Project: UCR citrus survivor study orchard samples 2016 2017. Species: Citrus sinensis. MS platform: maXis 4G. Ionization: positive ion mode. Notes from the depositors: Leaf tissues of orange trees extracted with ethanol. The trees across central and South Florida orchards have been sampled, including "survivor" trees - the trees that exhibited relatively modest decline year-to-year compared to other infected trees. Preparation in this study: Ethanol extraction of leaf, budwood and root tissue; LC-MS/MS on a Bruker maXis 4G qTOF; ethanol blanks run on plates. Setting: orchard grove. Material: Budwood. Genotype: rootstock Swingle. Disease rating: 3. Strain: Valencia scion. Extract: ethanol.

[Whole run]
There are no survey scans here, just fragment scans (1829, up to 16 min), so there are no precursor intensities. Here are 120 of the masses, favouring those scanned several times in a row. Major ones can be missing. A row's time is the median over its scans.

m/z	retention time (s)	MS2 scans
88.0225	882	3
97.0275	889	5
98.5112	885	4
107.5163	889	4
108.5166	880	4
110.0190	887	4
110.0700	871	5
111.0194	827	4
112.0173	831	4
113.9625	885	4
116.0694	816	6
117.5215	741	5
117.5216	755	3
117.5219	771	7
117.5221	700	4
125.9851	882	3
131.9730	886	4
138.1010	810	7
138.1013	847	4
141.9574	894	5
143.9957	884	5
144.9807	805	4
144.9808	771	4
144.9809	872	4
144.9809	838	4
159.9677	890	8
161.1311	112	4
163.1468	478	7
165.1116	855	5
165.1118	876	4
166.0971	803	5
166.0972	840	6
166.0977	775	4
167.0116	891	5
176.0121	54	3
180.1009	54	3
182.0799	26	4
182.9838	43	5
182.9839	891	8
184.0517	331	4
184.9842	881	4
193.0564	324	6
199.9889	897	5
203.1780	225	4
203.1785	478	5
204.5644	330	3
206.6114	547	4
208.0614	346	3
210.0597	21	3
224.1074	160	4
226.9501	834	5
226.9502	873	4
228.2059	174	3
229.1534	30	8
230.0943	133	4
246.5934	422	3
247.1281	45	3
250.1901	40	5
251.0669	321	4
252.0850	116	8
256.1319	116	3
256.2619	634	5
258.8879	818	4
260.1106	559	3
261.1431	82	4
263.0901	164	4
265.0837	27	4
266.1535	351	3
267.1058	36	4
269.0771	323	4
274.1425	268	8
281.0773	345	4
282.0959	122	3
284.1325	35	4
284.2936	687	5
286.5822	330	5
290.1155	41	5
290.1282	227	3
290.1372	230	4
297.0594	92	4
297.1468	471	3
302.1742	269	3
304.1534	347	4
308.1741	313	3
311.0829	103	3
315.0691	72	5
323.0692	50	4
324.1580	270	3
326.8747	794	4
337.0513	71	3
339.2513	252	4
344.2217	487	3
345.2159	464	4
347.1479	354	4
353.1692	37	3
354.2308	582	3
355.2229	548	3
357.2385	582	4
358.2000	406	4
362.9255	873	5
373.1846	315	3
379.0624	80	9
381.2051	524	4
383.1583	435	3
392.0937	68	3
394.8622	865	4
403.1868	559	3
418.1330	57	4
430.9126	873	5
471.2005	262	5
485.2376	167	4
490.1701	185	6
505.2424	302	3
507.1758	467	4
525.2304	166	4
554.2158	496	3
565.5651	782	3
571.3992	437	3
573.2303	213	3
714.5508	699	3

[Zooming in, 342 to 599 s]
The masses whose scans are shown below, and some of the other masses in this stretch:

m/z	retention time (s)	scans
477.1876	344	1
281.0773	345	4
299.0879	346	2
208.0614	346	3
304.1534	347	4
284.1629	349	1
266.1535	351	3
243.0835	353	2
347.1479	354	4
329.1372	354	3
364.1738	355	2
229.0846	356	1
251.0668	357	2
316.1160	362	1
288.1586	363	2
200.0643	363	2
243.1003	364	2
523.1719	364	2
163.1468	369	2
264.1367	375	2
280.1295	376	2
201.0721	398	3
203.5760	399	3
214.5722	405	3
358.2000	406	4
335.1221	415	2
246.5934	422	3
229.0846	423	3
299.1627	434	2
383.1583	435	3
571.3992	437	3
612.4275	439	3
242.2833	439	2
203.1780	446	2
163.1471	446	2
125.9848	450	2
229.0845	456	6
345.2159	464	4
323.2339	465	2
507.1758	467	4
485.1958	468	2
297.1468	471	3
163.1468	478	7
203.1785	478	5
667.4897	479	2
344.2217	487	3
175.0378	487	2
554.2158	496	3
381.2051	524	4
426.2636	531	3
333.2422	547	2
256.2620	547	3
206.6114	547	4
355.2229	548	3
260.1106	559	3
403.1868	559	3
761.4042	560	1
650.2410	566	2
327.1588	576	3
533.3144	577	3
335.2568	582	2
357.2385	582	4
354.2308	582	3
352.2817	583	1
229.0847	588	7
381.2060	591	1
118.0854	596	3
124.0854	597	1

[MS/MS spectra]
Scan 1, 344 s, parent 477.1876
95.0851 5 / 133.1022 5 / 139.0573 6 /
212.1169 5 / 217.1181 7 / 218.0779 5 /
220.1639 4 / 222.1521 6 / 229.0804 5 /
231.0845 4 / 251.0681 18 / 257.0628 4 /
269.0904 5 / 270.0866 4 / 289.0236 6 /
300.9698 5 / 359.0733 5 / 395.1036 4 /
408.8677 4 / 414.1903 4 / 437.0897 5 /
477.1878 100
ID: Best ion formula, uncertain: C26H30NaO7+. Another ion of the same compound would help confirm this.

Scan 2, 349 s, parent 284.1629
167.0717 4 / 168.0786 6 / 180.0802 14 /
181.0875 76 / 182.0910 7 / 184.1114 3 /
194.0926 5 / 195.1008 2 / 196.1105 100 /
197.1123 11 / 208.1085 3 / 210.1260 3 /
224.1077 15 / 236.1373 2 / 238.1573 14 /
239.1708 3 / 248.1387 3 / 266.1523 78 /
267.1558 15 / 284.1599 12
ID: Ion C18H22NO2+, likely [M+H]+ of C18H21NO2; structure open. Estimated probability 0.91.
Peak assignments: m/z 168.0786 C12H10N+ (loss of C6H12O2); m/z 180.0802 C13H10N+ (loss of C5H12O2); m/z 196.1105 C14H14N+ (loss of C4H8O2); m/z 238.1573 C17H20N+ (loss of CH2O2); m/z 266.1523 C18H20NO+ (loss of H2O); m/z 284.1599 precursor

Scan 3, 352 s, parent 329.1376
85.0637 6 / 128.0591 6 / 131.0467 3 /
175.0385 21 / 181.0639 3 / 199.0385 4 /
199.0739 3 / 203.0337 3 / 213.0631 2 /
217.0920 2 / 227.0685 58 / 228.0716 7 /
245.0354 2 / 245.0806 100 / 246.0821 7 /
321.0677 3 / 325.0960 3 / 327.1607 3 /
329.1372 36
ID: Ion formula C19H21O5+; adduct and structure open. Estimated probability 1.00.
Peak assignments: m/z 85.0637 C5H9O+; m/z 175.0385 C10H7O3+ (loss of C9H14O2); m/z 227.0685 C14H11O3+ (loss of C5H10O2); m/z 245.0806 C14H13O4+ (loss of C5H8O); m/z 329.1372 precursor
Candidates for C19H22O6 [M+H-H2O]+, with the chance of each: CC(C)CC(=O)OC1C(O)c2c(ccc3ccc(=O)oc23)OC1(C)C (0.13); something else (0.87)

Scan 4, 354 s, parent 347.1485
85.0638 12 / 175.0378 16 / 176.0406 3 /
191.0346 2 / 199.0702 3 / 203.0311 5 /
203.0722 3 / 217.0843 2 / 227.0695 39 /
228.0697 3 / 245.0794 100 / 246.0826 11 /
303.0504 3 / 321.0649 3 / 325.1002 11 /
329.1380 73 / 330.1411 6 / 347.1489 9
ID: Ion C19H23O6+, likely [M+H]+ of C19H22O6; structure open. Estimated probability 1.00.
Peak assignments: m/z 85.0638 C5H9O+; m/z 175.0378 C10H7O3+ (loss of C9H16O3); m/z 203.0311 C11H7O4+ (loss of C8H16O2); m/z 227.0695 C14H11O3+ (loss of C5H12O3); m/z 245.0794 C14H13O4+ (loss of C5H10O2); m/z 329.1380 C19H21O5+ (loss of H2O); m/z 347.1489 precursor
Candidates for C19H22O6 [M+H]+, with the chance of each: CC(C)CC(=O)OC1C(O)c2c(ccc3ccc(=O)oc23)OC1(C)C (0.47); CCC(C)C(=O)OC1C(O)c2c(ccc3ccc(=O)oc23)OC1(C)C (0.08); CC(C)CC(=O)OC1c2c(ccc3ccc(=O)oc23)OC(C)(C)C1O (0.03); something else (0.42)

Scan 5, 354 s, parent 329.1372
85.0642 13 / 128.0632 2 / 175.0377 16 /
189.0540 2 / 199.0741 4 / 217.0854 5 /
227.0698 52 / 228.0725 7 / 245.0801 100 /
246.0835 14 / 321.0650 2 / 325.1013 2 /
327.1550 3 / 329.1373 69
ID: Comes out with scan 4, and together they fit one molecule, C19H22O6, as [M+H]+ there and [M+H-H2O]+ here. That would make the ion C19H21O5+.
Peak assignments: m/z 85.0642 C5H9O+; m/z 175.0377 C10H7O3+ (loss of C9H14O2); m/z 199.0741 C13H11O2+ (loss of C6H10O3); m/z 217.0854 C13H13O3+ (loss of C6H8O2); m/z 227.0698 C14H11O3+ (loss of C5H10O2); m/z 245.0801 C14H13O4+ (loss of C5H8O); m/z 329.1373 precursor
Candidates for C19H22O6 [M+H-H2O]+, with the chance of each: CC(C)CC(=O)OC1C(O)c2c(ccc3ccc(=O)oc23)OC1(C)C (0.13); something else (0.87)

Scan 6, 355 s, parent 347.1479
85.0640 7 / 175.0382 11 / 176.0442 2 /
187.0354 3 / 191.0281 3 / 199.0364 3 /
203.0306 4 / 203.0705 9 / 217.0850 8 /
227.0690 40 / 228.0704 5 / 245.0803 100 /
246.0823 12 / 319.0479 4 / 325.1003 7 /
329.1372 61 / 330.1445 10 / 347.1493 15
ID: Ion C19H23O6+, likely [M+H]+ of C19H22O6; structure open. Estimated probability 0.99.
Peak assignments: m/z 85.0640 C5H9O+; m/z 175.0382 C10H7O3+ (loss of C9H16O3); m/z 203.0705 C12H11O3+ (loss of C7H12O3); m/z 217.0850 C13H13O3+ (loss of C6H10O3); m/z 227.0690 C14H11O3+ (loss of C5H12O3); m/z 245.0803 C14H13O4+ (loss of C5H10O2); m/z 329.1372 C19H21O5+ (loss of H2O); m/z 347.1493 precursor
Candidates for C19H22O6 [M+H]+, with the chance of each: CC(C)CC(=O)OC1C(O)c2c(ccc3ccc(=O)oc23)OC1(C)C (0.47); CCC(C)C(=O)OC1C(O)c2c(ccc3ccc(=O)oc23)OC1(C)C (0.08); CC(C)CC(=O)OC1c2c(ccc3ccc(=O)oc23)OC(C)(C)C1O (0.03); something else (0.42)

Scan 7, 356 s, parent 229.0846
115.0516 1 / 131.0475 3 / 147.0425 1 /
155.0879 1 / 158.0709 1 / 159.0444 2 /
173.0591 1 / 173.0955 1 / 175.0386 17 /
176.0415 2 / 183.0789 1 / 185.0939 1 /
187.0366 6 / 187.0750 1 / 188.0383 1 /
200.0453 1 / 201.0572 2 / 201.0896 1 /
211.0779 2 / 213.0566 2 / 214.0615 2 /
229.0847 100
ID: Ion C14H13O3+, likely [M+H]+ of C14H12O3; structure open. Estimated probability 0.97.
Peak assignments: m/z 131.0475 C9H7O+ (loss of C5H6O2); m/z 147.0425 C9H7O2+ (loss of C5H6O); m/z 159.0444 C10H7O2+ (loss of C4H6O); m/z 173.0591 C11H9O2+ (loss of C3H4O); m/z 173.0955 C12H13O+ (loss of C2O2); m/z 175.0386 C10H7O3+ (loss of C4H6); m/z 183.0789 C13H11O+ (loss of CH2O2); m/z 185.0939 C13H13O+ (loss of CO2); m/z 187.0366 C11H7O3+ (loss of C3H6); m/z 187.0750 C12H11O2+ (loss of C2H2O); m/z 201.0896 C13H13O2+ (loss of CO); m/z 229.0847 precursor
Candidates for C14H12O3 [M+H]+, with the chance of each: Seselin, CC1(C)C=Cc2c(ccc3ccc(=O)oc23)O1 (0.19); Xanthyletin, CC1(C)C=Cc2cc3ccc(=O)oc3cc2O1 (0.11); something else (0.70)

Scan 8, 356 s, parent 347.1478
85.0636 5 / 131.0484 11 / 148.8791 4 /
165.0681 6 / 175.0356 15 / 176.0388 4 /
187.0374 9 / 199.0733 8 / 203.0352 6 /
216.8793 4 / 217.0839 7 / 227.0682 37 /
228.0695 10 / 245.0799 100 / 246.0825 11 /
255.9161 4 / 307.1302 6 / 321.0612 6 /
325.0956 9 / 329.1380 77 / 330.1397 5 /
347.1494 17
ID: Ion C19H23O6+, likely [M+H]+ of C19H22O6; structure open. Estimated probability 0.96.
Peak assignments: m/z 85.0636 C5H9O+; m/z 131.0484 C9H7O+; m/z 165.0681 C13H9+ (loss of C6H14O6); m/z 187.0374 C11H7O3+ (loss of C8H16O3); m/z 199.0733 C13H11O2+ (loss of C6H12O4); m/z 217.0839 C13H13O3+ (loss of C6H10O3); m/z 227.0682 C14H11O3+ (loss of C5H12O3); m/z 245.0799 C14H13O4+ (loss of C5H10O2); m/z 329.1380 C19H21O5+ (loss of H2O); m/z 347.1494 precursor
Candidates for C19H22O6 [M+H]+, with the chance of each: CC(C)CC(=O)OC1C(O)c2c(ccc3ccc(=O)oc23)OC1(C)C (0.47); CCC(C)C(=O)OC1C(O)c2c(ccc3ccc(=O)oc23)OC1(C)C (0.08); CC(C)CC(=O)OC1c2c(ccc3ccc(=O)oc23)OC(C)(C)C1O (0.03); something else (0.42)

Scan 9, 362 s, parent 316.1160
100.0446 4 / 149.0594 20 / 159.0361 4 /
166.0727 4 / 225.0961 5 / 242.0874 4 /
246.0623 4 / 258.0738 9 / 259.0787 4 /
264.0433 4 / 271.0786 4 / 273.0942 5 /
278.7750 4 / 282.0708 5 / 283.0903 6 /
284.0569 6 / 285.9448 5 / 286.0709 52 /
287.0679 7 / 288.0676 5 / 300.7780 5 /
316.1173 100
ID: Ion C17H18NO5+, likely [M+H]+ of C17H17NO5; structure open. Estimated probability 0.88. Class: Quinolines and derivatives. This scan alone may not settle the call.
Peak assignments: m/z 149.0594 C9H9O2+ (loss of C8H9NO3); m/z 258.0738 C14H12NO4+ (loss of C3H6O); m/z 286.0709 C15H12NO5+ (loss of C2H6); m/z 316.1173 precursor

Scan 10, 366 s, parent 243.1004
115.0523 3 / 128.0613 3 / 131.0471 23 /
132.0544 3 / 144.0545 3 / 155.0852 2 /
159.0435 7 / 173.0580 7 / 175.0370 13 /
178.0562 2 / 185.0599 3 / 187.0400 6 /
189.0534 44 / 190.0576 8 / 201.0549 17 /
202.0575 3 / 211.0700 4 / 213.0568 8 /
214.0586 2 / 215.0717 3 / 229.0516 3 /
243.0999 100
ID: Ion formula C15H15O3+; adduct and structure open. Estimated probability 1.00. Class: Coumarins and derivatives.
Peak assignments: m/z 115.0523 C9H7+ (loss of C6H8O3); m/z 131.0471 C9H7O+ (loss of C6H8O2); m/z 155.0852 C12H11+ (loss of C3H4O3); m/z 159.0435 C10H7O2+ (loss of C5H8O); m/z 173.0580 C11H9O2+ (loss of C4H6O); m/z 175.0370 C10H7O3+ (loss of C5H8); m/z 185.0599 C12H9O2+ (loss of C3H6O); m/z 189.0534 C11H9O3+ (loss of C4H6); m/z 201.0549 C12H9O3+ (loss of C3H6); m/z 243.0999 precursor

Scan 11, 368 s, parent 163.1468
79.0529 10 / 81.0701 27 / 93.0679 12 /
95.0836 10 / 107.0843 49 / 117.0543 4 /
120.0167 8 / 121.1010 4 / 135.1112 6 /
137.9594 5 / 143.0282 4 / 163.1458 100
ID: Ion formula C12H19+; adduct and structure open. Estimated probability 1.00.
Peak assignments: m/z 79.0529 C6H7+ (loss of C6H12); m/z 81.0701 C6H9+ (loss of C6H10); m/z 93.0679 C7H9+ (loss of C5H10); m/z 95.0836 C7H11+ (loss of C5H8); m/z 107.0843 C8H11+ (loss of C4H8); m/z 121.1010 C9H13+ (loss of C3H6); m/z 163.1458 precursor

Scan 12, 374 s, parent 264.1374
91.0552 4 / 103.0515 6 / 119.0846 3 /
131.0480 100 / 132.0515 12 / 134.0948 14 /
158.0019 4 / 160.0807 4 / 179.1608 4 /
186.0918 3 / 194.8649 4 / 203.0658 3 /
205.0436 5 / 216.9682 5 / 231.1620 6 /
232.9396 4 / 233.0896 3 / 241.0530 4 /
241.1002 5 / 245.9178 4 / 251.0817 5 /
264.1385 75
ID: Formula candidates: C18H18NO+ 0.17.

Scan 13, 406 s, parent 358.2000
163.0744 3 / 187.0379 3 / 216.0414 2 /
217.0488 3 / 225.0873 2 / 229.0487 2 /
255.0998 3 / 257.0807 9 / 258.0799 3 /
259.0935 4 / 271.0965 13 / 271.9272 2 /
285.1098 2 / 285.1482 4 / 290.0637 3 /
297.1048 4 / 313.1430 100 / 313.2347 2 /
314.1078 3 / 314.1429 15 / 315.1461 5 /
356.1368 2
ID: Ion formula C21H28NO4+; adduct and structure open. Estimated probability 0.96.
Peak assignments: m/z 257.0807 C15H13O4+ (loss of C6H15N); m/z 271.0965 C16H15O4+ (loss of C5H13N); m/z 313.1430 C19H21O4+ (loss of C2H7N)

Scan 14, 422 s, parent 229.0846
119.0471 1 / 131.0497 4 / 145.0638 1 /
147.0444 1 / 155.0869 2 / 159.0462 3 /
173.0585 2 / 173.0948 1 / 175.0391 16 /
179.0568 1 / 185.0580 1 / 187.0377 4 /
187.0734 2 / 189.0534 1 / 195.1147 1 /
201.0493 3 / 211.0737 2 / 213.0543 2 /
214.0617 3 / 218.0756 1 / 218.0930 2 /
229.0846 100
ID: Ion formula C14H13O3+; adduct and structure open. Estimated probability 1.00.
Peak assignments: m/z 119.0471 C8H7O+ (loss of C6H6O2); m/z 131.0497 C9H7O+ (loss of C5H6O2); m/z 145.0638 C10H9O+ (loss of C4H4O2); m/z 147.0444 C9H7O2+ (loss of C5H6O); m/z 173.0585 C11H9O2+ (loss of C3H4O); m/z 173.0948 C12H13O+ (loss of C2O2); m/z 175.0391 C10H7O3+ (loss of C4H6); m/z 185.0580 C12H9O2+ (loss of C2H4O); m/z 187.0377 C11H7O3+ (loss of C3H6); m/z 187.0734 C12H11O2+ (loss of C2H2O); m/z 189.0534 C11H9O3+ (loss of C3H4); m/z 211.0737 C14H11O2+ (loss of H2O); m/z 213.0543 C13H9O3+ (loss of CH4); m/z 229.0846 precursor

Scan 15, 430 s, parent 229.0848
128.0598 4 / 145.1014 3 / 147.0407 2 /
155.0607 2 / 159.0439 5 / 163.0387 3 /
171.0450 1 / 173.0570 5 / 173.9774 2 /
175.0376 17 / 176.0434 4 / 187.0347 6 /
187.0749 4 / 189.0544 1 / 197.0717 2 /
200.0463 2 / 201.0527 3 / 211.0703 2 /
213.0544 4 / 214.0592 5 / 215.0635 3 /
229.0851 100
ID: Ion C14H13O3+, likely [M+H]+ of C14H12O3; structure open. Estimated probability 0.91.
Peak assignments: m/z 145.1014 C11H13+ (loss of C3O3); m/z 159.0439 C10H7O2+ (loss of C4H6O); m/z 163.0387 C9H7O3+ (loss of C5H6); m/z 175.0376 C10H7O3+ (loss of C4H6); m/z 187.0749 C12H11O2+ (loss of C2H2O); m/z 189.0544 C11H9O3+ (loss of C3H4); m/z 201.0527 C12H9O3+ (loss of C2H4); m/z 213.0544 C13H9O3+ (loss of CH4); m/z 229.0851 precursor
Candidates for C14H12O3 [M+H]+, with the chance of each: Seselin, CC1(C)C=Cc2c(ccc3ccc(=O)oc23)O1 (0.18); Xanthyletin, CC1(C)C=Cc2cc3ccc(=O)oc3cc2O1 (0.11); something else (0.71)

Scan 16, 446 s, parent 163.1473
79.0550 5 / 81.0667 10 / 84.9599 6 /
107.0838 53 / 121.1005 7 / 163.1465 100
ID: Ion formula C12H19+; adduct and structure open. Estimated probability 1.00.
Peak assignments: m/z 79.0550 C6H7+ (loss of C6H12); m/z 107.0838 C8H11+ (loss of C4H8); m/z 121.1005 C9H13+ (loss of C3H6); m/z 163.1465 precursor

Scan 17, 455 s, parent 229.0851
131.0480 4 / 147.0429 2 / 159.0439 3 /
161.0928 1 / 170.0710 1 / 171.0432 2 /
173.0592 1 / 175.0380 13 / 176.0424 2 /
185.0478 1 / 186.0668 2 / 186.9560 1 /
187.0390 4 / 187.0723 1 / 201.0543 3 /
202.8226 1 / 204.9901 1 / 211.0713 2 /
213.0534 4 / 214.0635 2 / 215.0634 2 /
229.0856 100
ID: Ion C14H13O3+, likely [M+H]+ of C14H12O3; structure open. Estimated probability 0.93.
Peak assignments: m/z 131.0480 C9H7O+ (loss of C5H6O2); m/z 147.0429 C9H7O2+ (loss of C5H6O); m/z 159.0439 C10H7O2+ (loss of C4H6O); m/z 171.0432 C11H7O2+ (loss of C3H6O); m/z 173.0592 C11H9O2+ (loss of C3H4O); m/z 175.0380 C10H7O3+ (loss of C4H6); m/z 187.0390 C11H7O3+ (loss of C3H6); m/z 201.0543 C12H9O3+ (loss of C2H4); m/z 213.0534 C13H9O3+ (loss of CH4); m/z 229.0856 precursor
Candidates for C14H12O3 [M+H]+, with the chance of each: Seselin, CC1(C)C=Cc2c(ccc3ccc(=O)oc23)O1 (0.18); Xanthyletin, CC1(C)C=Cc2cc3ccc(=O)oc3cc2O1 (0.11); something else (0.71)

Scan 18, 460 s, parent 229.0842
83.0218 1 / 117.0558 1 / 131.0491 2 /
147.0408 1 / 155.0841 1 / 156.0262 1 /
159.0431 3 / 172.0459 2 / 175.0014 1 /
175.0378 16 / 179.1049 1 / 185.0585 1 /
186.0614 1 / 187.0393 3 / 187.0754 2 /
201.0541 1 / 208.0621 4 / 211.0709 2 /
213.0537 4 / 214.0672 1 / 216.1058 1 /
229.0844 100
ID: Ion C14H13O3+, likely [M+H]+ of C14H12O3; structure open. Estimated probability 0.90.
Peak assignments: m/z 131.0491 C9H7O+ (loss of C5H6O2); m/z 155.0841 C12H11+ (loss of C2H2O3); m/z 159.0431 C10H7O2+ (loss of C4H6O); m/z 175.0378 C10H7O3+ (loss of C4H6); m/z 185.0585 C12H9O2+ (loss of C2H4O); m/z 187.0393 C11H7O3+ (loss of C3H6); m/z 187.0754 C12H11O2+ (loss of C2H2O); m/z 201.0541 C12H9O3+ (loss of C2H4); m/z 213.0537 C13H9O3+ (loss of CH4); m/z 229.0844 precursor
Candidates for C14H12O3 [M+H]+, with the chance of each: Seselin, CC1(C)C=Cc2c(ccc3ccc(=O)oc23)O1 (0.18); Xanthyletin, CC1(C)C=Cc2cc3ccc(=O)oc3cc2O1 (0.11); something else (0.71)

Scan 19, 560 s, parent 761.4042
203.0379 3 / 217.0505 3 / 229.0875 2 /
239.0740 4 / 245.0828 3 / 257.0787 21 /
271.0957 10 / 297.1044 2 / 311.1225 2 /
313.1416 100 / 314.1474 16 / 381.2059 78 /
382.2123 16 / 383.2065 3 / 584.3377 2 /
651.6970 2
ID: Ion formula C48H57O8+; adduct and structure open. Estimated probability 0.98. Class: Coumarins and derivatives.
Peak assignments: m/z 239.0740 C8H15O8+; m/z 257.0787 C15H13O4+; m/z 271.0957 C16H15O4+; m/z 313.1416 C19H21O4+; m/z 381.2059 C24H29O4+

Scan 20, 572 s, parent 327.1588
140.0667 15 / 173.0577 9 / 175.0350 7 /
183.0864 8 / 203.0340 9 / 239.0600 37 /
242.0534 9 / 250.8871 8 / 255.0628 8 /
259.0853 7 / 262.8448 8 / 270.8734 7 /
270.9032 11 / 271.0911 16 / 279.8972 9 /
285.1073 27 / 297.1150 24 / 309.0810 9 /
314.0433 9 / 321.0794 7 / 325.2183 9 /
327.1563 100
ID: Best ion formula, uncertain: C20H23O4+.

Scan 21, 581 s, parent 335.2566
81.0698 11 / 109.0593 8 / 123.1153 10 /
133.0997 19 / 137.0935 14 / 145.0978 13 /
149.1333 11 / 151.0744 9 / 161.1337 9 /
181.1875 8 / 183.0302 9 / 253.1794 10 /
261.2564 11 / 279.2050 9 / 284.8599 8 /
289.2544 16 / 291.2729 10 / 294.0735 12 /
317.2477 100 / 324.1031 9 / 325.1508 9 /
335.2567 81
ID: Best ion formula, uncertain: C21H35O3+. Estimated probability 0.84.
Peak assignments: m/z 81.0698 C6H9+; m/z 123.1153 C9H15+; m/z 133.0997 C10H13+; m/z 151.0744 C9H11O2+ (loss of C12H24O); m/z 253.1794 C15H25O3+ (loss of C6H10); m/z 261.2564 C19H33+ (loss of C2H2O3); m/z 317.2477 C21H33O2+ (loss of H2O)

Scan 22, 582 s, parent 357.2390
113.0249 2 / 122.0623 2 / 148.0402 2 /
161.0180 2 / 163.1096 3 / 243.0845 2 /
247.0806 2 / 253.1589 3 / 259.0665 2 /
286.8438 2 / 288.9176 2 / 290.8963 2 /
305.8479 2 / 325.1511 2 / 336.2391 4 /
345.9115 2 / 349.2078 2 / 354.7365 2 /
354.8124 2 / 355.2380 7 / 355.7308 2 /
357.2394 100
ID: Ion formula C21H34NaO3+; adduct and structure open. Another ion of the same compound would help confirm this.

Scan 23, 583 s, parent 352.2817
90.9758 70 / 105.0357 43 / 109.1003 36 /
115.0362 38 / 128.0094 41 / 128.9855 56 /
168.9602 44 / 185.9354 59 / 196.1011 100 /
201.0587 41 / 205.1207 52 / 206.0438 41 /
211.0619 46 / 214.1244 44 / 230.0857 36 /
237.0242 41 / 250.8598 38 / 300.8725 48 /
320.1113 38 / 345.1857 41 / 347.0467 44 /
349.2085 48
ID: Best ion formula, uncertain: C21H38NO3+. This scan alone may not settle the call. Some main peaks are unassigned, so the spectrum may be mixed.

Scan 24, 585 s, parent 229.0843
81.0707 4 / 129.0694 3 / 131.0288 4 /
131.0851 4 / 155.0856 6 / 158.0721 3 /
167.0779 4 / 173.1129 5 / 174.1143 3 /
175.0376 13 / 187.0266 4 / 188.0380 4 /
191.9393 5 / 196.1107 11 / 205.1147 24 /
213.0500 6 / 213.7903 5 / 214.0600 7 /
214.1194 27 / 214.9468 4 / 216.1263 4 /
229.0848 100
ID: Ion formula C14H13O3+; adduct and structure open. This scan alone may not settle the call.

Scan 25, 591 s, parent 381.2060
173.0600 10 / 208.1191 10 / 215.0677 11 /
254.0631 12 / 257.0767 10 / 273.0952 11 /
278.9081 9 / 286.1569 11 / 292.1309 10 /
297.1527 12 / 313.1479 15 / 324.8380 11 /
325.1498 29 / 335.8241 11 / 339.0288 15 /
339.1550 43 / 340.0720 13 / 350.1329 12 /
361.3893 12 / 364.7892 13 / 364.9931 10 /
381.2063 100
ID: Best ion formula, uncertain: C24H29O4+. This scan alone may not settle the call. Some main peaks are unassigned, so the spectrum may be mixed.

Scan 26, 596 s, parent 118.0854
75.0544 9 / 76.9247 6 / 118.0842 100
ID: Best ion formula, uncertain: C5H12NO2+. This scan alone may not settle the call.

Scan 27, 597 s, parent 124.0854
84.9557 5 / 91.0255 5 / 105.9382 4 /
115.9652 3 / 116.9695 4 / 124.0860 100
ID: Reads as inorganic or metal-containing ion. This scan alone may not settle the call. Estimated probability 0.66.

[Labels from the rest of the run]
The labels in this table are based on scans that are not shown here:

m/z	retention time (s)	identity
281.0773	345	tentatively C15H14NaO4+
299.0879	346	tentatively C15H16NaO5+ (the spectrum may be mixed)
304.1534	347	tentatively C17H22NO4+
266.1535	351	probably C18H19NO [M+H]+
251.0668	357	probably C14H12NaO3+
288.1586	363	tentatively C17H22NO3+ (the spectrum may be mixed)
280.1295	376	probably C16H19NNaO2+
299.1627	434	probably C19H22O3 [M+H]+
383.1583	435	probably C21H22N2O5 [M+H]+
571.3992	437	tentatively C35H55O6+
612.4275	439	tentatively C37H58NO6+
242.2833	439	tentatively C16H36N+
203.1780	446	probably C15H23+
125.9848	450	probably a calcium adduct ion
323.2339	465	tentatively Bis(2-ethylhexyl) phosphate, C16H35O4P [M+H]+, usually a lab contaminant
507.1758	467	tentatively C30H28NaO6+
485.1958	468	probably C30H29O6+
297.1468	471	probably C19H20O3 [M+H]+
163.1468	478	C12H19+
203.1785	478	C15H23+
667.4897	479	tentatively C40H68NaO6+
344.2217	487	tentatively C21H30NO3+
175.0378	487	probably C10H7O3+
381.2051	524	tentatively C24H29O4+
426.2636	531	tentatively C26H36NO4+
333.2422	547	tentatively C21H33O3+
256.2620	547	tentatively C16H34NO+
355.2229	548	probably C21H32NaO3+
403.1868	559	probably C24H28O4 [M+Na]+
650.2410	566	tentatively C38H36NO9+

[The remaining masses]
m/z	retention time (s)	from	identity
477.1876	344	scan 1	tentatively C26H30NaO7+
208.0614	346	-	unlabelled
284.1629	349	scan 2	probably C18H21NO2 [M+H]+
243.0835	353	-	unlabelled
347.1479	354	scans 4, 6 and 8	probably C19H22O6 [M+H]+
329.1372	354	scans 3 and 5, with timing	probably [M+H-H2O]+ of the molecule that gives 347.1479 (C19H22O6)
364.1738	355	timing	probably [M+NH4]+ of the molecule that gives 347.1479 (C19H22O6)
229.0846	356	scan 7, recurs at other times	probably C14H12O3 [M+H]+ (perhaps background, or a peak's tail)
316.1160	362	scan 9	probably C17H17NO5 [M+H]+
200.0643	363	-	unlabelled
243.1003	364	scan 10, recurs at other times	C15H15O3+ (perhaps background, or a peak's tail)
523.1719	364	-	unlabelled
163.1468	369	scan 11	C12H19+
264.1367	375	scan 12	unlabelled
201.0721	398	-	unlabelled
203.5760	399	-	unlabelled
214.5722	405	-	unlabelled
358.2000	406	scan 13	C21H28NO4+
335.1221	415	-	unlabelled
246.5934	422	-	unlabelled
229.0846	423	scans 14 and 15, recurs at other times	probably C14H12O3 [M+H]+ (perhaps background, or a peak's tail)
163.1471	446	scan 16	C12H19+
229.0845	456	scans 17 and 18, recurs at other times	probably C14H12O3 [M+H]+ (perhaps background, or a peak's tail)
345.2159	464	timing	probably [M+Na]+ of the molecule that gives 323.2339 (tentatively Bis(2-ethylhexyl) phosphate), usually a lab contaminant
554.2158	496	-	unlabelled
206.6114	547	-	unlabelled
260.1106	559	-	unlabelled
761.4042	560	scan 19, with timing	probably [2M+H]+ of the molecule that gives 403.1868 (C24H28O4)
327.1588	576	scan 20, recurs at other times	tentatively C20H23O4+ (perhaps background, or a peak's tail)
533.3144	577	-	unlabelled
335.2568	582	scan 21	tentatively C21H35O3+
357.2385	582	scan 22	probably C21H34NaO3+
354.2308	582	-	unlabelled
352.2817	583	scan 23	tentatively C21H38NO3+ (the spectrum may be mixed)
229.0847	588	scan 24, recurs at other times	probably C14H13O3+ (perhaps background, or a peak's tail)
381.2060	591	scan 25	tentatively C24H29O4+ (the spectrum may be mixed)
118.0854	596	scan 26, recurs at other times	tentatively C5H12NO2+ (perhaps background, or a peak's tail)
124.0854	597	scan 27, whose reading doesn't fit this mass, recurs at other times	unlabelled (perhaps background, or a peak's tail)

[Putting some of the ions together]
- At 354 s, 3 masses probably come from one molecule, C19H22O6: 347.1479 [M+H]+, 364.1738 [M+NH4]+ and 329.1372 [M+H-H2O]+.
- At 465 s, 2 masses probably come from one molecule, tentatively Bis(2-ethylhexyl) phosphate (C16H35O4P), usually a lab contaminant: 323.2339 [M+H]+ and 345.2159 [M+Na]+.
- At 559 s, 2 masses probably come from one molecule, C24H28O4: 403.1868 [M+Na]+ and 761.4042 [2M+H]+.